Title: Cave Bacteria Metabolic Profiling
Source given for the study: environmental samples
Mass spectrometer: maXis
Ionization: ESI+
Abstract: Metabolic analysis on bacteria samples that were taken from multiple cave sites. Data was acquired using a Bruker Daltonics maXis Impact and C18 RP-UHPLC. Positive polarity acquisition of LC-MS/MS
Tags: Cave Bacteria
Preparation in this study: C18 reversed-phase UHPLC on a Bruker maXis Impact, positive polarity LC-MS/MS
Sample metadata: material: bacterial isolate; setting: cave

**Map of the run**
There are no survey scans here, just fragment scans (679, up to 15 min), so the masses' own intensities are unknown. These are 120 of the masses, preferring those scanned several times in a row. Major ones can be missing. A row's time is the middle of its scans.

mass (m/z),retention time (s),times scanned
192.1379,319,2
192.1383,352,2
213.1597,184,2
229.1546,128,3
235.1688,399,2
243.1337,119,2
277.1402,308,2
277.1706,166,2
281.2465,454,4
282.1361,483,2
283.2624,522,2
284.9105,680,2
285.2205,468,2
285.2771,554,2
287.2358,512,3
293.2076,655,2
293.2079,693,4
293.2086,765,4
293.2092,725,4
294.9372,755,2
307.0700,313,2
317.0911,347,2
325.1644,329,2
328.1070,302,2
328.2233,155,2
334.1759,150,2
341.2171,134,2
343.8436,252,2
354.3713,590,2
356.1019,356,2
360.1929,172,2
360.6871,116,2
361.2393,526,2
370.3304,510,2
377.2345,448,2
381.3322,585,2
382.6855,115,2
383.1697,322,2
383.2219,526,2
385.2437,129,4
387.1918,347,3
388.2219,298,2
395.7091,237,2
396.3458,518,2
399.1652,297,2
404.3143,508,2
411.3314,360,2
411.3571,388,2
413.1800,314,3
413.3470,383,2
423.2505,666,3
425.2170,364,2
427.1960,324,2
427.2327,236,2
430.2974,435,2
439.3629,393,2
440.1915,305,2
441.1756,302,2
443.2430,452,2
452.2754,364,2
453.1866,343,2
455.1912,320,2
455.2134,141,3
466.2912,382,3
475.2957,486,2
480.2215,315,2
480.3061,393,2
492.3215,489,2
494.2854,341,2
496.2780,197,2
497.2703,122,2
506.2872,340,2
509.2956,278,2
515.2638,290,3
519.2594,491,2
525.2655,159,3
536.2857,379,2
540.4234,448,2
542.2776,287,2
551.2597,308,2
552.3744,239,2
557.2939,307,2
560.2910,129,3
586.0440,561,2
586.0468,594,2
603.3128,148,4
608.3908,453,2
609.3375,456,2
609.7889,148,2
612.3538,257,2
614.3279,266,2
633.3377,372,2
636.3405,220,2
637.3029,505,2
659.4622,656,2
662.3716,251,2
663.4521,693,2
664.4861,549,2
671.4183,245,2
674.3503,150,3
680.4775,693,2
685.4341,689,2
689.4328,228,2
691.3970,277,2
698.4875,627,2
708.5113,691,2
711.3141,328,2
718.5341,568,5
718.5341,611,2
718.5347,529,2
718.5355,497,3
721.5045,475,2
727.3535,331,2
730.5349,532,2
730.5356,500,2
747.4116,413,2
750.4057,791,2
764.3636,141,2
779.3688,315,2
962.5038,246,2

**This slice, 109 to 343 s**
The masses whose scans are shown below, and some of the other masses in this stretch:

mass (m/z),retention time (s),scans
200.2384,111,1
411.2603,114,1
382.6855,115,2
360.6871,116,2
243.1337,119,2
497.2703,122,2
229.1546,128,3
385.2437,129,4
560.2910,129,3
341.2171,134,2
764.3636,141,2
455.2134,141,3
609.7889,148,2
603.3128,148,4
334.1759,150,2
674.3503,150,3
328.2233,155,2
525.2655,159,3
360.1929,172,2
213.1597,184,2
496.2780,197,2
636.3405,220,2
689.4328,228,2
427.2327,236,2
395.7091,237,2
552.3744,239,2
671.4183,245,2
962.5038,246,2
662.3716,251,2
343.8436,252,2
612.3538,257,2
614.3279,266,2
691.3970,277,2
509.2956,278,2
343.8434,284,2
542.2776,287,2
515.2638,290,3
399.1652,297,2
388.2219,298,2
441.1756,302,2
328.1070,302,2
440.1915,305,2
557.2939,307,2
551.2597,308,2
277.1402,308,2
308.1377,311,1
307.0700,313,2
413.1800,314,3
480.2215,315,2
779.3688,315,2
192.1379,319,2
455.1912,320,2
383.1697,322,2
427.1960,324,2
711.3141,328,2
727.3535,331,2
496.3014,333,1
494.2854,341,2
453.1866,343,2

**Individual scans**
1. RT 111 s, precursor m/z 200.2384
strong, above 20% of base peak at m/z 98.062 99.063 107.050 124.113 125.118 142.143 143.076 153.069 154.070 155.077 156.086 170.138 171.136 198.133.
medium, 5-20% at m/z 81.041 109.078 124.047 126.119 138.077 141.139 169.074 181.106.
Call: Best ion formula, uncertain: C13H30N+. A better scan would help confirm this. Some main peaks are unassigned, so the spectrum may be mixed.

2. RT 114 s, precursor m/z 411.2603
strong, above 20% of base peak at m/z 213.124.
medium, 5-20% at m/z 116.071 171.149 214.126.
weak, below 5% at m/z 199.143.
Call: [M+H]+ of C20H34N4O5; probably CC(C)C(N)C(=O)NC(C(=O)N1CCCC1C(=O)N1CCCC1C(=O)O)C(C)C or a near isomer. Confidence 0.78. Likely class: Polypeptides.
Annotated peaks: 213.124 = C10H17N2O3+; 171.149 = C9H19N2O+; 116.071 = C5H10NO2+

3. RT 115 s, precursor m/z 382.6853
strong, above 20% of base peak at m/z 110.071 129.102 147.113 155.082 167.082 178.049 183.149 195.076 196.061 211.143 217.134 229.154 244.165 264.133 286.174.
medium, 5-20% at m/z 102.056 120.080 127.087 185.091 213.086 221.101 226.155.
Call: By mass alone: 102.056 C4H8NO2+. No confident formula. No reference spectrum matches.

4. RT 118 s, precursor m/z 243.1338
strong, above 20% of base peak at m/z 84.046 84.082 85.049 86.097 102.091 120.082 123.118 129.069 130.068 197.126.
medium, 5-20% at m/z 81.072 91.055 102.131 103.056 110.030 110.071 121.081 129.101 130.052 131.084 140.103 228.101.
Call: Best ion formula, uncertain: C11H19N2O4+. Confidence 0.82. Likely class: Carboxylic acids and derivatives.
Annotated peaks: 197.126 = C10H17N2O2+ loss of CH2O2; 131.084 = C10H11+; 130.052 = C5H8NO3+; 129.101 = C6H13N2O+; 129.069 = C10H9+; 123.118 = C9H15+; 120.082 = C8H10N+; 103.056 = C8H7+; 102.091 = C5H12NO+; 91.055 = C7H7+; 86.097 = C5H12N+; 84.082 = C5H10N+; 84.046 = C4H6NO+; 81.072 = C6H9+

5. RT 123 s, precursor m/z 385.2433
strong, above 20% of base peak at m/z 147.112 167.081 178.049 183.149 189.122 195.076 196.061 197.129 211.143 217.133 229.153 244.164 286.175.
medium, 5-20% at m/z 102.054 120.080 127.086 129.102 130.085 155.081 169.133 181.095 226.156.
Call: C18H33N4O5+; most likely C18H32N4O5 as [M+H]+. No structure assigned. Confidence 0.98. Likely class: Polypeptides.
Annotated peaks: 286.175 = C13H24N3O4+ loss of C5H9NO; 244.164 = C11H22N3O3+; 229.153 = C11H21N2O3+; 226.156 = C11H20N3O2+; 211.143 = C11H19N2O2+; 197.129 = C10H17N2O2+; 196.061 = C9H10NO4+; 195.076 = C9H11N2O3+; 189.122 = C8H17N2O3+; 183.149 = C10H19N2O+; 178.049 = C9H8NO3+; 169.133 = C9H17N2O+; 167.081 = C8H11N2O2+; 155.081 = C7H11N2O2+; 147.112 = C6H15N2O2+; 129.102 = C6H13N2O+; 127.086 = C6H11N2O+; 120.080 = C8H10N+; 102.054 = C4H8NO2+

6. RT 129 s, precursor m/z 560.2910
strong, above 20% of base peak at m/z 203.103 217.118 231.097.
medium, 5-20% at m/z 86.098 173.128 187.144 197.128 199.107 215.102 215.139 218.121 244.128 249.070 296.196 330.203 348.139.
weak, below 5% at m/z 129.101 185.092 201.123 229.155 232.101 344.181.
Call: C24H42N5O10+; most likely C24H41N5O10 as [M+H]+. No structure assigned. Confidence 0.94.
Annotated peaks: 231.097 = C9H15N2O5+; 229.155 = C11H21N2O3+; 217.118 = C9H17N2O4+; 215.139 = C10H19N2O3+; 215.102 = C9H15N2O4+; 203.103 = C8H15N2O4+; 201.123 = C9H17N2O3+; 197.128 = C10H17N2O2+; 187.144 = C9H19N2O2+; 185.092 = C8H13N2O3+; 173.128 = C8H17N2O2+; 86.098 = C5H12N+

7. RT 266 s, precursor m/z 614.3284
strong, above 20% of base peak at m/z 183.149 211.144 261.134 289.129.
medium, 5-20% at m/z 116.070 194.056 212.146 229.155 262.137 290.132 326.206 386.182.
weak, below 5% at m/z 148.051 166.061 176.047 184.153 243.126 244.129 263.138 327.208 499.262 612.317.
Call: Best ion formula, uncertain: C30H44N7O7+. Confidence 0.57.
Annotated peaks: 229.155 = C11H21N2O3+; 211.144 = C11H19N2O2+; 194.056 = C8H8N3O3+; 183.149 = C10H19N2O+; 176.047 = C8H6N3O2+; 116.070 = C5H10NO2+

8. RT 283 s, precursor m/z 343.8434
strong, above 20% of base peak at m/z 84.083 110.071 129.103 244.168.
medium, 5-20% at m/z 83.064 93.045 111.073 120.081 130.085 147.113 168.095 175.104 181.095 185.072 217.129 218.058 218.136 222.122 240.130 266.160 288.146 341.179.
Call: No confident formula. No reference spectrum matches.

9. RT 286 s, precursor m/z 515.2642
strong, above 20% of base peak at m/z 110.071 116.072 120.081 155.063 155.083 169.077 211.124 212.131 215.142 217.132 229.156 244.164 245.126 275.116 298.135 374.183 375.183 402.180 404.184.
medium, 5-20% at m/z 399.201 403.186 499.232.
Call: Best ion formula, uncertain: C30H35N4O4+. Confidence 0.51.
Annotated peaks: 499.232 = C29H31N4O4+ loss of CH4; 402.180 = C24H24N3O3+; 399.201 = C21H27N4O4+; 374.183 = C23H24N3O2+; 298.135 = C20H16N3+; 244.164 = C11H22N3O3+; 229.156 = C11H21N2O3+; 215.142 = C15H19O+; 211.124 = C14H15N2+; 169.077 = C11H9N2+; 155.083 = C7H11N2O2+; 120.081 = C8H10N+; 116.072 = C5H10NO2+; 110.071 = C5H8N3+

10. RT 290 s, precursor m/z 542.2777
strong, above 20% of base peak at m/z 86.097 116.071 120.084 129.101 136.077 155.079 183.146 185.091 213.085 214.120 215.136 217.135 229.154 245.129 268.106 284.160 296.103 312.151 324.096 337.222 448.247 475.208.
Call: By mass alone: 116.071 C5H10NO2+, 86.097 C5H12N+. No confident formula. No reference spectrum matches.

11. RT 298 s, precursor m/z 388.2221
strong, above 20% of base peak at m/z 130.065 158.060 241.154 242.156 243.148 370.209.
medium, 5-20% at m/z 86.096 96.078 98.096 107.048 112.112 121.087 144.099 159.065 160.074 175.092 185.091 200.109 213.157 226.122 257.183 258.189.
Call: Best ion formula, uncertain: C21H30N3O4+. A better scan would help confirm this. Confidence 0.78.
Annotated peaks: 370.209 = C21H28N3O3+ loss of H2O; 243.148 = C15H19N2O+; 241.154 = C12H21N2O3+; 226.122 = C15H16NO+; 200.109 = C13H14NO+; 185.091 = C8H13N2O3+; 158.060 = C10H8NO+; 130.065 = C9H8N+; 121.087 = C5H13O3+; 112.112 = C7H14N+; 107.048 = C7H7O+; 98.096 = C6H12N+; 86.096 = C5H12N+

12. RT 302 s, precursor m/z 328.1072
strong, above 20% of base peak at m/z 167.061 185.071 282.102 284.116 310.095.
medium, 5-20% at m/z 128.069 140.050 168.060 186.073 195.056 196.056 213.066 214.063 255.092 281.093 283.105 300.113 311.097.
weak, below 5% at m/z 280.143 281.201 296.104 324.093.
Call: C20H14N3O2+; most likely C20H13N3O2 as [M+H]+. No structure assigned. Confidence 0.82.
Ranked candidates for C20H13N3O2 [M+H]+: 1-(1H-indol-3-yl)-9H-pyrido[3,4-b]indole-3-carboxylic acid, O=C(O)c1cc2c([nH]c3ccccc32)c(-c2c[nH]c3ccccc23)n1: 45%; Bisindolylmaleimide, O=C1N=C(O)C(c2c[nH]c3ccccc23)=C1c1c[nH]c2ccccc12: 3%; not listed: 52%
Annotated peaks: 310.095 = C20H12N3O+ loss of H2O; 300.113 = C19H14N3O+ loss of CO; 284.116 = C19H14N3+ loss of CO2; 282.102 = C19H12N3+ loss of CH2O2; 255.092 = C18H11N2+ loss of C2H3NO2; 213.066 = C12H9N2O2+; 195.056 = C12H7N2O+; 185.071 = C11H9N2O+; 167.061 = C11H7N2+; 140.050 = C10H6N+

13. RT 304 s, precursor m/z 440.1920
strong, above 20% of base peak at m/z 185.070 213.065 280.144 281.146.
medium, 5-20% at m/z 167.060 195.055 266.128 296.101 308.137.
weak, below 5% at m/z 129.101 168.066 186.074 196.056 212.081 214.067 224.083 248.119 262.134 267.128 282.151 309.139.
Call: C22H26N5O5+; most likely C22H25N5O5 as [M+H]+. No structure assigned. Confidence 0.79.
Ranked candidates for C22H25N5O5 [M+H]+: CC(C)CC(NC(=O)c1cc2c(cn1)[nH]c1ccccc12)C(=O)NC(CC(N)=O)C(=O)O (in silico): 18%; not listed: 82%
Annotated peaks: 266.128 = C16H16N3O+; 262.134 = C17H16N3+; 213.065 = C12H9N2O2+; 195.055 = C12H7N2O+; 185.070 = C11H9N2O+; 167.060 = C11H7N2+

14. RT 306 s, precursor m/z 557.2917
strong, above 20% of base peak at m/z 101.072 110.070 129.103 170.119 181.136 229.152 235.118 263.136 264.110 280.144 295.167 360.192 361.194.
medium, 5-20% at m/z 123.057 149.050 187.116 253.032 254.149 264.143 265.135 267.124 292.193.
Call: Best ion formula, uncertain: C36H37N4O2+. This ion alone may not settle the call. Confidence 0.56.
Annotated peaks: 295.167 = C20H23O2+; 280.144 = C17H18N3O+; 267.124 = C15H15N4O+; 265.135 = C17H17N2O+; 235.118 = C11H15N4O2+; 170.119 = C9H16NO2+; 129.103 = C6H13N2O+; 123.057 = C6H7N2O+; 110.070 = C5H8N3+; 101.072 = C4H9N2O+

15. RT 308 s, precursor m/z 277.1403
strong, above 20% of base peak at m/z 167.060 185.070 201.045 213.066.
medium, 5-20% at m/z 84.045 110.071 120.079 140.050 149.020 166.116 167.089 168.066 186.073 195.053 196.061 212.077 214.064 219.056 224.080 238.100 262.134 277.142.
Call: Best ion formula, uncertain: C14H22NaO4+. This ion alone may not settle the call. Some main peaks are unassigned, so the spectrum may be mixed.

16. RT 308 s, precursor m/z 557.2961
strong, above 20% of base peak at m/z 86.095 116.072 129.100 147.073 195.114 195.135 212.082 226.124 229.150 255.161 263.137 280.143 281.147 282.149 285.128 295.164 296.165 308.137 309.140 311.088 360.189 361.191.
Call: By mass alone: 116.072 C5H10NO2+, 86.095 C5H12N+. No confident formula. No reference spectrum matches.

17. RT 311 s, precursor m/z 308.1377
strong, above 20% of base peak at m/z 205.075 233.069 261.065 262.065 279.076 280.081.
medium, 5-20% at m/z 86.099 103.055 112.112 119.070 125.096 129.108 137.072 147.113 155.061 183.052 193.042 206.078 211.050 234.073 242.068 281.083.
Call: By mass alone: 119.070 C5H11O3+, 112.112 C7H14N+, 103.055 C8H7+. No confident formula. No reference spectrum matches.

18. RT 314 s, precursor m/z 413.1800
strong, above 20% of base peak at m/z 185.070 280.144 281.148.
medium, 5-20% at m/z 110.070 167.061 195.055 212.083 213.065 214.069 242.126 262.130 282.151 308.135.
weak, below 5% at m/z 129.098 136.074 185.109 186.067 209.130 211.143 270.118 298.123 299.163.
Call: C21H25N4O5+; most likely C21H24N4O5 as [M+H]+. No structure assigned. Confidence 0.77. Likely class: Carboxylic acids and derivatives.
Annotated peaks: 280.144 = C17H18N3O+; 213.065 = C12H9N2O2+; 212.083 = C12H10N3O+; 195.055 = C12H7N2O+; 186.067 = C10H8N3O+; 185.070 = C11H9N2O+; 167.061 = C11H7N2+; 110.070 = C5H8N3+

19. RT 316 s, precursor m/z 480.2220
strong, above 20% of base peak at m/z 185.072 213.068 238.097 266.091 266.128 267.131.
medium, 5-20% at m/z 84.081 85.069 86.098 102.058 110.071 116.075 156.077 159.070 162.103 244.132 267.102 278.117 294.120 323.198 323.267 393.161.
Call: By mass alone: 86.098 C5H12N+, 84.081 C5H10N+. No confident formula. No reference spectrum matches.

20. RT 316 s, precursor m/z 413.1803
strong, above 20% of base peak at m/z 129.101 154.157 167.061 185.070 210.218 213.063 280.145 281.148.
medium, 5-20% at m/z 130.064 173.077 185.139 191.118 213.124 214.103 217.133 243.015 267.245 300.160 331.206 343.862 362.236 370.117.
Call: C21H25N4O5+; most likely C21H24N4O5 as [M+H]+. No structure assigned. A better scan would help confirm this. Confidence 0.73.
Annotated peaks: 300.160 = C18H22NO3+; 280.145 = C17H18N3O+; 217.133 = C13H17N2O+; 213.124 = C10H17N2O3+; 213.063 = C7H9N4O4+; 191.118 = C11H15N2O+; 185.139 = C8H17N4O+; 185.070 = C11H9N2O+; 167.061 = C11H7N2+; 130.064 = C9H8N+; 129.101 = C6H13N2O+

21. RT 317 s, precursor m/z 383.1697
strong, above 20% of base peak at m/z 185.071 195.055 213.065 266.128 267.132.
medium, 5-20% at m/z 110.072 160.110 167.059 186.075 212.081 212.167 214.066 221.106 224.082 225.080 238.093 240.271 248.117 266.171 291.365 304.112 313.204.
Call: [M+H]+ of C20H22N4O4; a weak lead is CC(NC(=O)C(NC(=O)c1cc2c(cn1)[nH]c1ccccc12)C(C)C)C(=O)O or something close to it. Confidence 0.61. Likely class: Carboxylic acids and derivatives. A better scan would help confirm this.
Annotated peaks: 266.128 = C16H16N3O+; 248.117 = C16H14N3+; 225.080 = C12H9N4O+; 224.082 = C13H10N3O+; 221.106 = C15H13N2+; 213.065 = C12H9N2O2+; 212.081 = C12H10N3O+; 195.055 = C12H7N2O+; 185.071 = C11H9N2O+; 167.059 = C11H7N2+; 110.072 = C5H8N3+

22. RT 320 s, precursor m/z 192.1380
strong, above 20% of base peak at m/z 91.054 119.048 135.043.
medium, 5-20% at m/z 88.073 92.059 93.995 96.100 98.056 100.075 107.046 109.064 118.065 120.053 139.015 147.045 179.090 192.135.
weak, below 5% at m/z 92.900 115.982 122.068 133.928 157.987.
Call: Likely DEET, CCN(CC)C(=O)c1cccc(C)c1 (C12H17NO, [M+H]+). A better scan would help confirm this. Confidence 0.84.
Ranked candidates for C12H17NO [M+H]+: DEET, CCN(CC)C(=O)c1cccc(C)c1: 84%; not listed: 16%
Annotated peaks: 119.048 = C8H7O+ loss of C4H11N; 118.065 = C8H8N+ loss of C4H10O; 109.064 = C7H9O+ loss of C5H9N; 100.075 = C5H10NO+ loss of C7H8; 91.054 = C7H7+

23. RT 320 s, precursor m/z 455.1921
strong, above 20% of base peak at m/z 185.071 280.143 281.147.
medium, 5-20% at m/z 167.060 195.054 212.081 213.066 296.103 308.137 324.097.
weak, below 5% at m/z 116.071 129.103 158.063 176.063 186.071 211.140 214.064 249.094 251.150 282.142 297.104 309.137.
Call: Best ion formula, uncertain: C23H27N4O6+. Confidence 0.53.
Annotated peaks: 324.097 = C17H14N3O4+; 308.137 = C18H18N3O2+; 296.103 = C16H14N3O3+; 280.143 = C17H18N3O+; 213.066 = C12H9N2O2+; 212.081 = C12H10N3O+; 195.054 = C12H7N2O+; 186.071 = C3H12N3O6+; 185.071 = C11H9N2O+; 167.060 = C11H7N2+

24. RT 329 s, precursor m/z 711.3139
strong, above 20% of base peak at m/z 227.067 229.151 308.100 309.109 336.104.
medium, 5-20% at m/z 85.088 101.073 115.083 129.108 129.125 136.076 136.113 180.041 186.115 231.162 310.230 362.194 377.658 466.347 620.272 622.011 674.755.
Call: By mass alone: 136.113 C9H14N+, 101.073 C4H9N2O+. No confident formula. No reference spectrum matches.

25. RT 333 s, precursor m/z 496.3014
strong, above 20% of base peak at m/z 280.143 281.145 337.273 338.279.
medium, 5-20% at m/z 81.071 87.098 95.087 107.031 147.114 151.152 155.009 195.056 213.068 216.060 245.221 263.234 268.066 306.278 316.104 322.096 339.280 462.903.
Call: By mass alone: 95.087 C7H11+, 81.071 C6H9+. No confident formula. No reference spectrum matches.

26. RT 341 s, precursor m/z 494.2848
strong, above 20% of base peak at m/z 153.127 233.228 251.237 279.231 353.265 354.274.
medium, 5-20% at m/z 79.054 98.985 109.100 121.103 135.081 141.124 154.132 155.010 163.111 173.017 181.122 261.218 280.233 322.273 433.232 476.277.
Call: Tentatively the lipid PE 18:1 (C23H44NO8P, [M+H]+). Confidence 0.58.
Annotated peaks: 476.277 = C23H43NO7P+ loss of H2O; 433.232 = C21H38O7P+ loss of C2H7NO; 354.274 = C17H41NO4P+; 353.265 = C21H37O4+; 322.273 = C20H36NO2+; 279.231 = C18H31O2+; 251.237 = C17H31O+; 233.228 = C17H29+; 181.122 = C11H17O2+; 163.111 = C11H15O+; 155.010 = C3H8O5P+; 153.127 = C10H17O+; 135.081 = C9H11O+; 121.103 = C9H13+; 109.100 = C8H13+; 98.985 = H4O4P+; 79.054 = C6H7+

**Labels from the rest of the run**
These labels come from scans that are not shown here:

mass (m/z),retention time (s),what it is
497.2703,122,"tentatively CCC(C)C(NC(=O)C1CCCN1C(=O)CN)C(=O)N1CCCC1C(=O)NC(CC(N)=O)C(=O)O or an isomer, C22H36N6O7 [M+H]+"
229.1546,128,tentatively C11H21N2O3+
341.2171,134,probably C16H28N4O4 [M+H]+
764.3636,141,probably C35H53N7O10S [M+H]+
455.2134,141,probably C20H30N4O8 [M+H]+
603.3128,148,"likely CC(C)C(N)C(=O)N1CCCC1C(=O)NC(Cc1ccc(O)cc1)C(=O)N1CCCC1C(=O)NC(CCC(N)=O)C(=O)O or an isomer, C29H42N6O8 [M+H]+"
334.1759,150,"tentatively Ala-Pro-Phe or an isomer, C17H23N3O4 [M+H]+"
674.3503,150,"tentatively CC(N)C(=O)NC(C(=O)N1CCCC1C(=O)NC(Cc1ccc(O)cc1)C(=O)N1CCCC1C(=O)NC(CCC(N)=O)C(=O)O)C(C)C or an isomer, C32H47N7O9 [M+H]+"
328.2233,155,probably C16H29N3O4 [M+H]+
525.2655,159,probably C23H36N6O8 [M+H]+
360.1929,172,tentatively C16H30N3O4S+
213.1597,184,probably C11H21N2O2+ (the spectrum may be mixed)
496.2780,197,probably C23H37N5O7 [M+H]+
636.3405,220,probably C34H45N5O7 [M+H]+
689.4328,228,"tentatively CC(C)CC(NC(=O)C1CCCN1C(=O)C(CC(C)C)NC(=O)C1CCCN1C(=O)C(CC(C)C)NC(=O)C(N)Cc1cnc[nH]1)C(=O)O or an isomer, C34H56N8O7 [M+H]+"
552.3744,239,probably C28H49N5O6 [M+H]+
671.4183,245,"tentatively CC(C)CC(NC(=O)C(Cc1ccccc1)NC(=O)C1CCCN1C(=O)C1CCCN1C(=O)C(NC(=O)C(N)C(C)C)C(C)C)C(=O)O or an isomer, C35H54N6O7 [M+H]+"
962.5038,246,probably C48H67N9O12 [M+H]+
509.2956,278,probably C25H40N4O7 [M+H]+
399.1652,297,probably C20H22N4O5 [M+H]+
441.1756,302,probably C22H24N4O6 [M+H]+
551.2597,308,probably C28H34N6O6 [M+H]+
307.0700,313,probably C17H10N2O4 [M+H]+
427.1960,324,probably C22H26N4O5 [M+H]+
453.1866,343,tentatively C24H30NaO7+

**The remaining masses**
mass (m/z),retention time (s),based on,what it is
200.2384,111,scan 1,tentatively C13H30N+ (the spectrum may be mixed)
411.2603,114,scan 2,"likely CC(C)C(N)C(=O)NC(C(=O)N1CCCC1C(=O)N1CCCC1C(=O)O)C(C)C or an isomer, C20H34N4O5 [M+H]+"
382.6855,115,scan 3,unassigned
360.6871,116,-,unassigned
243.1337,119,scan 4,tentatively C11H19N2O4+
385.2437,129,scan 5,probably C18H32N4O5 [M+H]+
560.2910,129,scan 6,probably C24H41N5O10 [M+H]+
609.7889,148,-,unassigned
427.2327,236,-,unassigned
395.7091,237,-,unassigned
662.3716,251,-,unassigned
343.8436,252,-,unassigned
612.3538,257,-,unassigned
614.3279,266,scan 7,tentatively C30H44N7O7+
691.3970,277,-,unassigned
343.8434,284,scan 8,unassigned
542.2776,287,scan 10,unassigned
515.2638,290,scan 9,tentatively C30H35N4O4+
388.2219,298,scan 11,tentatively C21H30N3O4+
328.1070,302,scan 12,probably C20H13N3O2 [M+H]+
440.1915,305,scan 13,probably C22H25N5O5 [M+H]+
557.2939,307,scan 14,tentatively C36H37N4O2+
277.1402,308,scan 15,tentatively C14H22NaO4+ (the spectrum may be mixed)
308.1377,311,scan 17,unassigned
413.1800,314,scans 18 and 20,probably C21H24N4O5 [M+H]+
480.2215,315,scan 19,unassigned
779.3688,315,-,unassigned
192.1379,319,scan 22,"likely DEET, C12H17NO [M+H]+"
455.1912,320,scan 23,tentatively C23H27N4O6+
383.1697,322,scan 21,"tentatively CC(NC(=O)C(NC(=O)c1cc2c(cn1)[nH]c1ccccc12)C(C)C)C(=O)O or an isomer, C20H22N4O4 [M+H]+"
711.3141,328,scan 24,unassigned
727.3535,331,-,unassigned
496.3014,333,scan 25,unassigned
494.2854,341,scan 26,"tentatively PE 18:1, C23H44NO8P [M+H]+"